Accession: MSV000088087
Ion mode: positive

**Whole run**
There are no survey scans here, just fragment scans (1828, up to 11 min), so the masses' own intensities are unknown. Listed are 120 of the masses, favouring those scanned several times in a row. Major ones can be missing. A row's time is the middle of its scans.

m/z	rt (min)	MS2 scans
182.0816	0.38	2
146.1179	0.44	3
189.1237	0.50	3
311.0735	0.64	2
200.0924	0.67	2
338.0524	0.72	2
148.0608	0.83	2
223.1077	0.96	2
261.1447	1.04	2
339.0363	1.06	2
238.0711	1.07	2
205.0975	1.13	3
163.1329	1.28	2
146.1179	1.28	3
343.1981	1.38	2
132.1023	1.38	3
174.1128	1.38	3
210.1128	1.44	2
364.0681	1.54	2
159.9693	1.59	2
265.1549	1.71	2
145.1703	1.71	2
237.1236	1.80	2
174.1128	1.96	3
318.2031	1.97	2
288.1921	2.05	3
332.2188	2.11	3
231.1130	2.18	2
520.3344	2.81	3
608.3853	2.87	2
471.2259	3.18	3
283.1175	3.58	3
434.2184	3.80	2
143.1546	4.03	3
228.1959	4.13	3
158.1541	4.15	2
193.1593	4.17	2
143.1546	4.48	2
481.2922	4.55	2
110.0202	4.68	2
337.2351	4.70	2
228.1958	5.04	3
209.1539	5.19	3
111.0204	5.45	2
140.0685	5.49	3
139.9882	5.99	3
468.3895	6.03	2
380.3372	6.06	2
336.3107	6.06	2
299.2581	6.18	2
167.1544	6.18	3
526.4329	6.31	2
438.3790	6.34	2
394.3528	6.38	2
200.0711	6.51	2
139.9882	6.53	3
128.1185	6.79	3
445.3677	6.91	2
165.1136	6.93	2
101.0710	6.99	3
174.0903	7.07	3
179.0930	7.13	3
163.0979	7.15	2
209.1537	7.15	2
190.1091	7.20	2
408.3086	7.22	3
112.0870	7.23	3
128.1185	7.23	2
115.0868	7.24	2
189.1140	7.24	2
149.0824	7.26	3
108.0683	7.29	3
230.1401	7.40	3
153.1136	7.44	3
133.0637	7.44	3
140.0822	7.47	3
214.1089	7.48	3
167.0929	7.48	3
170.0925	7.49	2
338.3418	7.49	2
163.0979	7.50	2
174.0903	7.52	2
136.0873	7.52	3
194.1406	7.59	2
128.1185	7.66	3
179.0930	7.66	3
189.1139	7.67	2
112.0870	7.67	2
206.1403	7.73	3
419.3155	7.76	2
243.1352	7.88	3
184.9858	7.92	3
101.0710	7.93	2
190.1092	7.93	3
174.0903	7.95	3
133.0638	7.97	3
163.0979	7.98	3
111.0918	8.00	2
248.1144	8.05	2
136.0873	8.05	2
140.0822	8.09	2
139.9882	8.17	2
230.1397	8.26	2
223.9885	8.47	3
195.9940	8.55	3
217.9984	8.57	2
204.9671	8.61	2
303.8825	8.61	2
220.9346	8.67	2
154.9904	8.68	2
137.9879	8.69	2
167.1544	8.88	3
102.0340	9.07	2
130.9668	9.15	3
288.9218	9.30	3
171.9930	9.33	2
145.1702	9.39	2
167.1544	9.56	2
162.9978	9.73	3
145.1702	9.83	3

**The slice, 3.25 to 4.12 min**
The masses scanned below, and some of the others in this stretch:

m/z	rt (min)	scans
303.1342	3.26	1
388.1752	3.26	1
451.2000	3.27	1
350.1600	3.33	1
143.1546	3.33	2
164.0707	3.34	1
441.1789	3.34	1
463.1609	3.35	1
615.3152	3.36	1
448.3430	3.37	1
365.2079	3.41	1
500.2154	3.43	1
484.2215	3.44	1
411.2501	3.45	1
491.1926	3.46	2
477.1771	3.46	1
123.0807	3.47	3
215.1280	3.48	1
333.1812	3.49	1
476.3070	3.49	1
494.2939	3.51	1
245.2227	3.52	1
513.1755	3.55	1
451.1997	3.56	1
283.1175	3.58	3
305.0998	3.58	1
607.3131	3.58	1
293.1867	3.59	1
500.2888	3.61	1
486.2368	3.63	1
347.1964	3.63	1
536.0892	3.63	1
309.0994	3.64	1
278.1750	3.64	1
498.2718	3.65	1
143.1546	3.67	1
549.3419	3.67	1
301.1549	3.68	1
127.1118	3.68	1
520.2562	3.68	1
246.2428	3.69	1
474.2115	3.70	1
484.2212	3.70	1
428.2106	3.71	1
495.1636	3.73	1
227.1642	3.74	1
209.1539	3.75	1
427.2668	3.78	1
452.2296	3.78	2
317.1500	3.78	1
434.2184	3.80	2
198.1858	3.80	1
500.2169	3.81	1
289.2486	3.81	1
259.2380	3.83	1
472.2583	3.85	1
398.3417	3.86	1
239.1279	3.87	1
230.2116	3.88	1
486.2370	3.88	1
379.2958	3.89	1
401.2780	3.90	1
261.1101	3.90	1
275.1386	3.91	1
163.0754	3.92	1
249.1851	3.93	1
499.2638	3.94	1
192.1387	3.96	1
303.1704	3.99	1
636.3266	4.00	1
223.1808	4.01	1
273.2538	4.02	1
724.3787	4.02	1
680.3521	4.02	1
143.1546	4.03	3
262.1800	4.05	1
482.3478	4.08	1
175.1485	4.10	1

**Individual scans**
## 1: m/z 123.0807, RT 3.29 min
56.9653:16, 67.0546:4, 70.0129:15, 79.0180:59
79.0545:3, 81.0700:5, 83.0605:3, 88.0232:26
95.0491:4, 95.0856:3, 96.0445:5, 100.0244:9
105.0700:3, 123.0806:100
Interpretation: Ion C8H11O+, likely [M+H]+ of C8H10O; structure open.

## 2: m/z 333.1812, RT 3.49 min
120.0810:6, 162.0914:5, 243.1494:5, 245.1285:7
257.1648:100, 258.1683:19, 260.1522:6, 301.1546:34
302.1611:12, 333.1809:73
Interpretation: Ion C18H25N2O4+, likely [M+H]+ of C18H24N2O4; structure open.
Peak assignments:
- 120.0810: C8H10N+
- 162.0914: C10H12NO+
- 243.1494: C15H19N2O+ (C3H6O3 lost)
- 245.1285: C14H17N2O2+ (C4H8O2 lost)
- 257.1648: C16H21N2O+ (C2H4O3 lost)
- 301.1546: C17H21N2O3+ (CH4O lost)
- 333.1809: precursor

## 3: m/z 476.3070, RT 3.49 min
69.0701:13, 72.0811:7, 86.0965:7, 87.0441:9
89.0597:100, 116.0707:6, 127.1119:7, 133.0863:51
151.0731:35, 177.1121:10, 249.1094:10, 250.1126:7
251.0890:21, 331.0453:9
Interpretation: Likely decaethylene glycol, OCCOCCOCCOCCOCCOCCOCCOCCOCCOCCO (C20H42O11, [M+NH4]+).
Peak assignments:
- 69.0701: C5H9+
- 87.0441: C4H7O2+
- 89.0597: C4H9O2+
- 127.1119: C8H15O+
- 133.0863: C6H13O3+
- 177.1121: C8H17O4+
Structure candidates for C20H42O11 [M+NH4]+, most likely first:
- decaethylene glycol, OCCOCCOCCOCCOCCOCCOCCOCCOCCOCCO 85%
- other 15%

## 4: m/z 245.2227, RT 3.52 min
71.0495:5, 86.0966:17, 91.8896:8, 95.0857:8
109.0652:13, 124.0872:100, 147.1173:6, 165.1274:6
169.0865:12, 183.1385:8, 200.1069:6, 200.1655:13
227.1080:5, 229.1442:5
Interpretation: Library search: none. No confident formula. Neutral losses: C2H7N to 200.1655. Small ions: 95.0857 C7H11+, 86.0966 C5H12N+, 71.0495 C4H7O+. Commonly read as 86.0966 (leucine or isoleucine immonium), though other structures fit.

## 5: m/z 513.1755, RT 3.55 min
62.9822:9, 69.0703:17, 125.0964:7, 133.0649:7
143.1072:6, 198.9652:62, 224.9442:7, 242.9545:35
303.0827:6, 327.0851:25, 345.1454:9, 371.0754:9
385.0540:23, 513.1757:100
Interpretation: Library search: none. No confident formula. Small ions: 143.1072 C8H15O2+, 125.0964 C8H13O+, 69.0703 C5H9+.

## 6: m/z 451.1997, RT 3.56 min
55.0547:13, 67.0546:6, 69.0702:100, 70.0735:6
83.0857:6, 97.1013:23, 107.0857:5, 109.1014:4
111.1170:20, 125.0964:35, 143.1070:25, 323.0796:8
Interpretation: Ion formula probably C20H35O9S+. Another ion of the same compound would help confirm this.
Peak assignments:
- 55.0547: C4H7+
- 67.0546: C5H7+
- 69.0702: C5H9+
- 83.0857: C6H11+
- 97.1013: C7H13+
- 107.0857: C8H11+
- 109.1014: C8H13+
- 111.1170: C8H15+
- 125.0964: C8H13O+
- 143.1070: C8H15O2+
- 323.0796: C12H19O8S+

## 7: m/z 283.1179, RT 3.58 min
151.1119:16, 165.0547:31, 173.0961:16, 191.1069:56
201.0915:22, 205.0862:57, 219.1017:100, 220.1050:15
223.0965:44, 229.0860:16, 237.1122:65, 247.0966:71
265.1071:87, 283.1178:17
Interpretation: Ion C14H19O6+, likely [M+H]+ of C14H18O6; structure open.
Peak assignments:
- 151.1119: C10H15O+
- 165.0547: C9H9O3+
- 173.0961: C12H13O+
- 191.1069: C12H15O2+ (C2H4O4 lost)
- 201.0915: C13H13O2+
- 205.0862: C12H13O3+ (C2H6O3 lost)
- 219.1017: C13H15O3+ (CH2O2 + H2O lost)
- 223.0965: C12H15O4+ (C2H4O2 lost)
- 229.0860: C14H13O3+ (3 H2O lost)
- 237.1122: C13H17O4+ (CH2O2 lost)
- 247.0966: C14H15O4+ (2 H2O lost)
- 265.1071: C14H17O5+ (H2O lost)
- 283.1178: precursor

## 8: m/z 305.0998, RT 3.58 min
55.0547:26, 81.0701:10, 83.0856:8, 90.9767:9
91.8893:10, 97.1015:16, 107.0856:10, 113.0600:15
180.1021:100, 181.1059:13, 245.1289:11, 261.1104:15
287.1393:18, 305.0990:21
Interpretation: Elutes with scan 7, and together they fit one molecule, C14H18O6, as [M+H]+ there and [M+Na]+ here. That would make the ion C14H18NaO6+.

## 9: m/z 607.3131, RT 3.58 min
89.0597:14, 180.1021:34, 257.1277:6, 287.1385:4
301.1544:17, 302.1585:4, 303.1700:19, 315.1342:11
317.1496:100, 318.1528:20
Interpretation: Ion C33H43N4O7+, likely [M+H]+ of C33H42N4O7; structure open. Class: Tetrapyrroles and derivatives.
Peak assignments:
- 180.1021: C10H14NO2+
- 287.1385: C16H19N2O3+
- 301.1544: C17H21N2O3+
- 303.1700: C17H23N2O3+
- 315.1342: C17H19N2O4+
- 317.1496: C17H21N2O4+
Structure candidates for C33H42N4O7 [M+H]+, most likely first:
- C=CC1=C(C)C(Cc2[nH]c(Cc3[nH]c(C=C4NC(=O)C(C)C4CC)c(C)c3CCC(=O)O)c(CC(O)C(=O)O)c2C)NC1=O 8%
- C=CC1=C(C)C(Cc2[nH]c(Cc3[nH]c(C=C4NC(=O)C(C)C4CCO)c(C)c3CCC(=O)O)c(CCC(=O)O)c2C)NC1=O 4%
- C=CC1=C(C)C(Cc2[nH]c(Cc3[nH]c(C=C4NC(=O)C(C)C4C(C)O)c(C)c3CCC(=O)O)c(CCC(=O)O)c2C)NC1=O 4%
- CC=C1C(=O)NC(Cc2[nH]c(Cc3[nH]c(C=C4NC(=O)C(C)C4CC)c(C)c3CCC(=O)O)c(CCC(=O)O)c2C)C1=CO 3%
- other 81%

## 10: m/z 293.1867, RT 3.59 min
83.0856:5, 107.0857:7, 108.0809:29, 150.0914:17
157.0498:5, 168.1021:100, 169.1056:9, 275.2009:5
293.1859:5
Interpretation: Composition C16H25N2O3+; not identified further.
Peak assignments:
- 83.0856: C6H11+
- 107.0857: C8H11+
- 108.0809: C7H10N+
- 150.0914: C9H12NO+
- 168.1021: C9H14NO2+
- 293.1859: precursor

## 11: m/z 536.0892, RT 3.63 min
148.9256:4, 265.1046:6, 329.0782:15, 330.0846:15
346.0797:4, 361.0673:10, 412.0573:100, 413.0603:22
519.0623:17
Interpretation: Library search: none. Formula candidates: C23H23ClN3O8S+, score 0.19. Neutral losses: NH3 to 519.0623.

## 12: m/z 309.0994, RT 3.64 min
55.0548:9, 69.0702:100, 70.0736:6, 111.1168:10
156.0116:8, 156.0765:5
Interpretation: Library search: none. No confident formula. Small ions: 111.1168 C8H15+, 69.0702 C5H9+, 55.0548 C4H7+.

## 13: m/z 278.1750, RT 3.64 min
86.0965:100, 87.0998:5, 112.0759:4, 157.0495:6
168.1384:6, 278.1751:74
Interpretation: Likely O=C(CCCCc1ccc(O)c(O)c1)N1CCCCC1 (C16H23NO3, [M+H]+).
Peak assignments:
- 86.0965: C5H12N+
- 112.0759: C6H10NO+
- 168.1384: C10H18NO+
- 278.1751: precursor
Structure candidates for C16H23NO3 [M+H]+, most likely first:
- O=C(CCCCc1ccc(O)c(O)c1)N1CCCCC1 80%
- other 20%

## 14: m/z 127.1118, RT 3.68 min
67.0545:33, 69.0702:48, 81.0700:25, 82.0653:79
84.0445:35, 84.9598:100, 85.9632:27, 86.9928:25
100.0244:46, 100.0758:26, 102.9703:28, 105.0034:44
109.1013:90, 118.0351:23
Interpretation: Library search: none. No confident formula. Neutral losses: H2O to 109.1013, C2H6O to 81.0700. Small ions: 109.1013 C8H13+, 82.0653 C5H8N+, 81.0700 C6H9+, 69.0702 C5H9+, 67.0545 C5H7+.

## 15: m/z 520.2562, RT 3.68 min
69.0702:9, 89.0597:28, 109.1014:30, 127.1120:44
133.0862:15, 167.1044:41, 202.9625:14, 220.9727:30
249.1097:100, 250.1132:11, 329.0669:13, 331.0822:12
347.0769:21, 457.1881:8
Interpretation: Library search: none. No confident formula. Small ions: 133.0862 C6H13O3+, 127.1120 C8H15O+, 109.1014 C8H13+, 89.0597 C4H9O2+, 69.0702 C5H9+. Commonly read as 133.0862 (polyethylene glycol unit), 89.0597 (polyethylene glycol unit), though other structures fit.

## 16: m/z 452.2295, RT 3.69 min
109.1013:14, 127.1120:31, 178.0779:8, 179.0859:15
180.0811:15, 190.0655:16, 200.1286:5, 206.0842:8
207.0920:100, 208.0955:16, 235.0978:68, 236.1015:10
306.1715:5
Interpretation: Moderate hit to Valeryl-4-hydroxyvalsartan, CC(O)CCC(=O)N(Cc1ccc(-c2ccccc2-c2nn[nH]n2)cc1)C(C(=O)O)C(C)C; C24H29N5O4 as [M+H]+. The formula is firmer than the structure.
Peak assignments:
- 179.0859: C14H11+
- 180.0811: C13H10N+
- 190.0655: C14H8N+
- 200.1286: C10H18NO3+
- 207.0920: C14H11N2+
- 306.1715: C18H20N5+

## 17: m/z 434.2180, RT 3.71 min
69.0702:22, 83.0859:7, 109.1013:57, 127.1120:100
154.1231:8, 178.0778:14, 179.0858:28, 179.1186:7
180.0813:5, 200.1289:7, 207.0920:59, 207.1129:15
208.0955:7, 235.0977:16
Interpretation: Comes out with scan 16, and the two masses fit one molecule, C24H29N5O4, as [M+H]+ there and [M+H-H2O]+ here. The ion is then C24H28N5O3+.
Peak assignments:
- 69.0702: C5H9+
- 83.0859: C6H11+
- 109.1013: C8H13+
- 127.1120: C8H15O+
- 154.1231: C9H16NO+
- 178.0778: C14H10+•
- 179.0858: C14H11+
- 179.1186: C10H15N2O+
- 180.0813: C13H10N+
- 200.1289: C10H18NO3+
- 207.0920: C14H11N2+
- 207.1129: C11H15N2O2+
- 235.0977: C14H11N4+

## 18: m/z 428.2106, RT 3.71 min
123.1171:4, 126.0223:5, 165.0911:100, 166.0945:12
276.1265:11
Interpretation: Ion C21H34NO6S+, likely [M+H]+ of C21H33NO6S; structure open.
Peak assignments:
- 123.1171: C9H15+
- 126.0223: C2H8NO3S+
- 165.0911: C10H13O2+
- 276.1265: C12H22NO4S+
Structure candidates for C21H33NO6S [M+H]+, most likely first:
- Cc1c(C)c2c(c(C)c1O)CCC(C)(CCCC(C)C(=O)NCCS(=O)(=O)O)O2 (in silico) 23%
- other 77%

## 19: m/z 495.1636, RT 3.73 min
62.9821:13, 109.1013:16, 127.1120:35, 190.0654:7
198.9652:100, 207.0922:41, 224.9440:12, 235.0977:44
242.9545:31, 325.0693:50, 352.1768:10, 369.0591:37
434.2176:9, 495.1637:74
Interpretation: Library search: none. No confident formula. Small ions: 127.1120 C8H15O+, 109.1013 C8H13+.

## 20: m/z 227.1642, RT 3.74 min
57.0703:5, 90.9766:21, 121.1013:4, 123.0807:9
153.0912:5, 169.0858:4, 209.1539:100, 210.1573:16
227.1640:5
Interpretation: Composition C13H23O3+; not identified further.
Peak assignments:
- 57.0703: C4H9+
- 121.1013: C9H13+
- 123.0807: C8H11O+
- 153.0912: C9H13O2+ (C4H10O lost)
- 169.0858: C9H13O3+ (C4H10 lost)
- 209.1539: C13H21O2+ (H2O lost)
- 227.1640: precursor

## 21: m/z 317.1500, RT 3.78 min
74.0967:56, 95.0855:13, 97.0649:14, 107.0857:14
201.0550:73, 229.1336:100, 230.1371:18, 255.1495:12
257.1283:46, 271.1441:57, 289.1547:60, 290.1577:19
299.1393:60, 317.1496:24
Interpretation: Ion C17H21N2O4+, likely [M+H]+ of C17H20N2O4; structure open.
Peak assignments:
- 74.0967: C4H12N+
- 95.0855: C7H11+
- 97.0649: C6H9O+
- 107.0857: C8H11+
- 201.0550: C12H9O3+
- 229.1336: C14H17N2O+ (C3H4O3 lost)
- 255.1495: C16H19N2O+ (CH2O3 lost)
- 257.1283: C15H17N2O2+ (C2H4O2 lost)
- 271.1441: C16H19N2O2+ (CH2O2 lost)
- 289.1547: C16H21N2O3+ (CO lost)
- 299.1393: C17H19N2O3+ (H2O lost)
- 317.1496: precursor

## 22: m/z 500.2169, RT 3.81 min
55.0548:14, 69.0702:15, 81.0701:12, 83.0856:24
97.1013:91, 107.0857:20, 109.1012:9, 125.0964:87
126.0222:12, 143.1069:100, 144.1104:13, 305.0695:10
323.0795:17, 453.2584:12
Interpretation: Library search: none. No confident formula. Small ions: 143.1069 C8H15O2+, 125.0964 C8H13O+, 109.1012 C8H13+, 107.0857 C8H11+, 97.1013 C7H13+, 83.0856 C6H11+, 81.0701 C6H9+, 69.0702 C5H9+, 55.0548 C4H7+.

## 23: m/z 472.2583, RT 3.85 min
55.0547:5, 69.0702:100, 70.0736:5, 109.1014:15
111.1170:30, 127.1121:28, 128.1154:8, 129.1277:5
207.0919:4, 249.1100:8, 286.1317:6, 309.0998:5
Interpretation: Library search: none. No confident formula. Small ions: 127.1121 C8H15O+, 111.1170 C8H15+, 109.1014 C8H13+, 69.0702 C5H9+.

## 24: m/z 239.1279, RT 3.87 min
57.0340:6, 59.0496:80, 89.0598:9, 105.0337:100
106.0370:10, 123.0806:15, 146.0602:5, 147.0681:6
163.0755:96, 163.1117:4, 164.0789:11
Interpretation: Ion C13H19O4+, likely [M+H]+ of C13H18O4; structure open.
Peak assignments:
- 57.0340: C3H5O+
- 59.0496: C3H7O+
- 89.0598: C4H9O2+
- 105.0337: C7H5O+
- 123.0806: C8H11O+
- 163.0755: C10H11O2+ (C3H8O2 lost)
- 163.1117: C11H15O+ (C2H4O3 lost)
Structure candidates for C13H18O4 [M+H]+, most likely first:
- 2-[2-(2-methoxyethoxy)ethoxy]-1-phenylethanone, COCCOCCOCC(=O)c1ccccc1 14%
- 1-(2-hydroxypropoxy)propan-2-yl benzoate, CC(O)COCC(C)OC(=O)c1ccccc1 9%
- other 77%

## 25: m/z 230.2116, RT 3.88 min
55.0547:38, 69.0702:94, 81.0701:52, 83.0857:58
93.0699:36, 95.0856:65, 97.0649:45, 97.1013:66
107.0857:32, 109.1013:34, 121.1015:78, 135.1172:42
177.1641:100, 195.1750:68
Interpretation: Composition C13H28NO2+; not identified further. Class: Fatty Acyls.
Peak assignments:
- 55.0547: C4H7+
- 69.0702: C5H9+
- 81.0701: C6H9+
- 83.0857: C6H11+
- 93.0699: C7H9+
- 95.0856: C7H11+
- 97.0649: C6H9O+
- 97.1013: C7H13+
- 107.0857: C8H11+
- 109.1013: C8H13+
- 121.1015: C9H13+
- 135.1172: C10H15+
- 177.1641: C13H21+ (2 H2O + NH3 lost)
- 195.1750: C13H23O+ (H2O + NH3 lost)

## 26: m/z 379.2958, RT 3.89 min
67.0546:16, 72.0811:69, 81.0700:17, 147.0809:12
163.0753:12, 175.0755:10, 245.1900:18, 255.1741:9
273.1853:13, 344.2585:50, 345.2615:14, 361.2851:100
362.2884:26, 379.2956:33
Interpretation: Ion C22H39N2O3+, likely [M+H]+ of C22H38N2O3; structure open.
Peak assignments:
- 67.0546: C5H7+
- 72.0811: C4H10N+
- 81.0700: C6H9+
- 147.0809: C10H11O+
- 163.0753: C10H11O2+
- 175.0755: C11H11O2+
- 245.1900: C17H25O+
- 344.2585: C22H34NO2+ (H2O + NH3 lost)
- 361.2851: C22H37N2O2+ (H2O lost)
- 379.2956: precursor

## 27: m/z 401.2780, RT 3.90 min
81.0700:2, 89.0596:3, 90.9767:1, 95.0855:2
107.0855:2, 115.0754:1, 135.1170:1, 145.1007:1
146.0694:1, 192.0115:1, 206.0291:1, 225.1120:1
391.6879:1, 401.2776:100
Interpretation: Elutes with scan 26, and the two masses fit one molecule, C22H38N2O3, as [M+H]+ there and [M+Na]+ here. So this ion is probably C22H38N2NaO3+.
Peak assignments:
- 81.0700: C6H9+
- 95.0855: C7H11+
- 107.0855: C8H11+
- 115.0754: C6H11O2+
- 135.1170: C10H15+
- 145.1007: C11H13+
- 401.2776: precursor

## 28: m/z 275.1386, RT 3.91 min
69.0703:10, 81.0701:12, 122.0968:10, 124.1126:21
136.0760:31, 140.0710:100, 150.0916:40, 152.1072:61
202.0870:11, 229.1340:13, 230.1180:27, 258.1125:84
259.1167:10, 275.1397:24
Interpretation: Formula C15H18N2O3 ([M+H]+), rings plus double bonds: 8. No structure assigned.
Peak assignments:
- 69.0703: C5H9+
- 81.0701: C6H9+
- 122.0968: C8H12N+
- 124.1126: C8H14N+
- 136.0760: C8H10NO+
- 140.0710: C7H10NO2+
- 150.0916: C9H12NO+
- 152.1072: C9H14NO+
- 202.0870: C12H12NO2+ (C3H7NO lost)
- 229.1340: C14H17N2O+ (CH2O2 lost)
- 230.1180: C14H16NO2+ (CH3NO lost)
- 258.1125: C15H16NO3+ (NH3 lost)
- 275.1397: precursor

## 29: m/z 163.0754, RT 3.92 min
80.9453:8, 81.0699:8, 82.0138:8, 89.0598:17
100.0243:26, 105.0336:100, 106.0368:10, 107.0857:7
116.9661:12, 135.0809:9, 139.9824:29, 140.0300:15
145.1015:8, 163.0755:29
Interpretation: Composition C10H11O2+; not identified further. Possibly formed in the source.
Peak assignments:
- 81.0699: C6H9+ (C4H2O2 lost)
- 105.0336: C7H5O+ (C3H6O lost)
- 107.0857: C8H11+ (C2O2 lost)
- 135.0809: C9H11O+ (CO lost)
- 163.0755: precursor

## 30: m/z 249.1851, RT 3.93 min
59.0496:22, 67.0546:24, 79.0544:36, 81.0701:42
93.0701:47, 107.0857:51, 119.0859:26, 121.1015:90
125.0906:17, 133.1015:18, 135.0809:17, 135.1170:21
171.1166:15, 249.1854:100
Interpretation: Composition C16H25O2+; not identified further.
Peak assignments:
- 59.0496: C3H7O+
- 67.0546: C5H7+
- 79.0544: C6H7+
- 81.0701: C6H9+
- 93.0701: C7H9+
- 107.0857: C8H11+
- 119.0859: C9H11+
- 121.1015: C9H13+
- 133.1015: C10H13+
- 135.0809: C9H11O+
- 135.1170: C10H15+
- 171.1166: C13H15+
- 249.1854: precursor

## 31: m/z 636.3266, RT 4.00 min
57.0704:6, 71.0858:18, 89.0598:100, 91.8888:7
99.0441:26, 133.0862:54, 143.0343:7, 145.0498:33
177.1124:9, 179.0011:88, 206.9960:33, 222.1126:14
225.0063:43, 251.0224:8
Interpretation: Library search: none. No confident formula. Small ions: 145.0498 C6H9O4+, 143.0343 C6H7O4+, 133.0862 C6H13O3+, 99.0441 C5H7O2+, 89.0598 C4H9O2+, 71.0858 C5H11+, 57.0704 C4H9+. Commonly read as 133.0862 (polyethylene glycol unit), 89.0598 (polyethylene glycol unit), though other structures fit.

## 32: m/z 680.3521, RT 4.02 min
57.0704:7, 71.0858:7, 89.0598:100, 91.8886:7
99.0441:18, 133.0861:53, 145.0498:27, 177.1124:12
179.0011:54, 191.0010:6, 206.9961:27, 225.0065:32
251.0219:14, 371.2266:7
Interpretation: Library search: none. Formula candidates: C32H55KN3O10+, score 0.12. Small ions: 145.0498 C6H9O4+, 133.0861 C6H13O3+, 99.0441 C5H7O2+, 89.0598 C4H9O2+, 71.0858 C5H11+, 57.0704 C4H9+. Commonly read as 133.0861 (polyethylene glycol unit), 89.0598 (polyethylene glycol unit), though other structures fit.

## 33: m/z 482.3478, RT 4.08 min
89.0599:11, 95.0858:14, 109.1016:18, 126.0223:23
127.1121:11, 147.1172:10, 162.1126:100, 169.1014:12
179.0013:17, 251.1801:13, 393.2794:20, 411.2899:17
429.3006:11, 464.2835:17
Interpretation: Composition C27H48NO6+; not identified further. Class: Steroids and steroid derivatives. This scan alone may not settle the call.
Peak assignments:
- 95.0858: C7H11+
- 109.1016: C8H13+
- 127.1121: C8H15O+
- 147.1172: C11H15+
- 162.1126: C7H16NO3+
- 169.1014: C13H13+
- 251.1801: C19H23+
- 393.2794: C27H37O2+
- 411.2899: C27H39O3+
- 429.3006: C27H41O4+ (2 H2O + NH3 lost)

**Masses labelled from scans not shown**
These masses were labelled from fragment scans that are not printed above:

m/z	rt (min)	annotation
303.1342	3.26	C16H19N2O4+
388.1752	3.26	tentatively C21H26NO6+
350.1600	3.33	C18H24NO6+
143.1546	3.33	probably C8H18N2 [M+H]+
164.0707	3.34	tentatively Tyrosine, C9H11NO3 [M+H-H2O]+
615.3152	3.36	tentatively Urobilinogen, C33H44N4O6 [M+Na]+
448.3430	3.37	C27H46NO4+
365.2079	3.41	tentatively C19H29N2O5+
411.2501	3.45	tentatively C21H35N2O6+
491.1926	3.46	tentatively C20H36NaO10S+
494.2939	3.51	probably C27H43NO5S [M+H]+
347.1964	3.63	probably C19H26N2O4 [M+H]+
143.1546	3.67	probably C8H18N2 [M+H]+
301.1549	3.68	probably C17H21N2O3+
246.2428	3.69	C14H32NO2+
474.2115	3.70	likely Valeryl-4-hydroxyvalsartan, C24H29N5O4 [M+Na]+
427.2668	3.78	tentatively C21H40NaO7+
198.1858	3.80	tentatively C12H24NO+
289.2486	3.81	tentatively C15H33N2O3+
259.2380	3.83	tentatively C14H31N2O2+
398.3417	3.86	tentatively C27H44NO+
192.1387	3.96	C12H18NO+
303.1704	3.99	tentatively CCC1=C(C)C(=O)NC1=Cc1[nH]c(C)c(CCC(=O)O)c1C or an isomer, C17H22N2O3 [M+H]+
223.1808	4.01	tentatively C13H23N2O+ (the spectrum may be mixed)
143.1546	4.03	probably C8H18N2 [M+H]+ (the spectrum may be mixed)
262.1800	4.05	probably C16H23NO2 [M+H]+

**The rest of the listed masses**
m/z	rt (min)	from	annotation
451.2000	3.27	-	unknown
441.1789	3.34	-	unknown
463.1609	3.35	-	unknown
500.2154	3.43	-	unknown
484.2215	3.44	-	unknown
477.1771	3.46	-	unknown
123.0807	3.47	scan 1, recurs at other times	probably C8H10O [M+H]+ (perhaps background, or a peak's tail)
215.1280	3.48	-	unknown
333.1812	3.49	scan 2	probably C18H24N2O4 [M+H]+
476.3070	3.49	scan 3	likely decaethylene glycol, C20H42O11 [M+NH4]+, usually a lab contaminant
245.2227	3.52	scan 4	unknown
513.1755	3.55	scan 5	unknown
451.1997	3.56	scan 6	tentatively C20H35O9S+
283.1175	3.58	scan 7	probably C14H18O6 [M+H]+
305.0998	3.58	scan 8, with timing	probably [M+Na]+ of the molecule that gives 283.1175 (C14H18O6)
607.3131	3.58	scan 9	probably C33H42N4O7 [M+H]+
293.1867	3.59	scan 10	C16H25N2O3+
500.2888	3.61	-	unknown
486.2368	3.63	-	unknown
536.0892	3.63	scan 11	unknown
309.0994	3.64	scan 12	unknown
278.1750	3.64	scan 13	likely O=C(CCCCc1ccc(O)c(O)c1)N1CCCCC1, C16H23NO3 [M+H]+
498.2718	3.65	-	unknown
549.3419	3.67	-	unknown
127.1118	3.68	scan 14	unknown
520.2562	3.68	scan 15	unknown
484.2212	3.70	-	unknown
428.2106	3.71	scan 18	probably C21H33NO6S [M+H]+
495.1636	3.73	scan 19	unknown
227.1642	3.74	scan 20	C13H23O3+
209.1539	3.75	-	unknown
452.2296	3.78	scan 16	tentatively Valeryl-4-hydroxyvalsartan or an isomer, C24H29N5O4 [M+H]+
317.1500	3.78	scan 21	probably C17H20N2O4 [M+H]+
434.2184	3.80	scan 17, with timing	probably [M+H-H2O]+ of the molecule that gives 452.2296 (tentatively Valeryl-4-hydroxyvalsartan or an isomer)
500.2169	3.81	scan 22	unknown
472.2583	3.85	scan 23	unknown
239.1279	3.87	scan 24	probably C13H18O4 [M+H]+
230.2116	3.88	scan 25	C13H28NO2+
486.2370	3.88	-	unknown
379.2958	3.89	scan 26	probably C22H38N2O3 [M+H]+
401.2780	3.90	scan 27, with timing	probably [M+Na]+ of the molecule that gives 379.2958 (C22H38N2O3)
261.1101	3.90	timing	probably [M+Na]+ of the molecule that gives 239.1279 (C13H18O4)
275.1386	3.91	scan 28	probably C15H18N2O3 [M+H]+
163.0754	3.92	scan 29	C10H11O2+
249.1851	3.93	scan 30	C16H25O2+
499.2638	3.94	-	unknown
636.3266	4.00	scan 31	unknown
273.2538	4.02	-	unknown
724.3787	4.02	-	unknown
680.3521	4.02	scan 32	unknown
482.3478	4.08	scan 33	probably C27H48NO6+
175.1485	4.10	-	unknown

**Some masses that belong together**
- At 3.58 min, 2 masses probably come from one molecule, C14H18O6: 283.1175 [M+H]+ and 305.0998 [M+Na]+.
- At 3.78 min, 2 masses probably come from one molecule, tentatively Valeryl-4-hydroxyvalsartan or an isomer (C24H29N5O4): 452.2296 [M+H]+ and 434.2184 [M+H-H2O]+.
- At 3.87 min, 2 masses probably come from one molecule, C13H18O4: 239.1279 [M+H]+ and 261.1101 [M+Na]+.
- At 3.89 min, 2 masses probably come from one molecule, C22H38N2O3: 379.2958 [M+H]+ and 401.2780 [M+Na]+.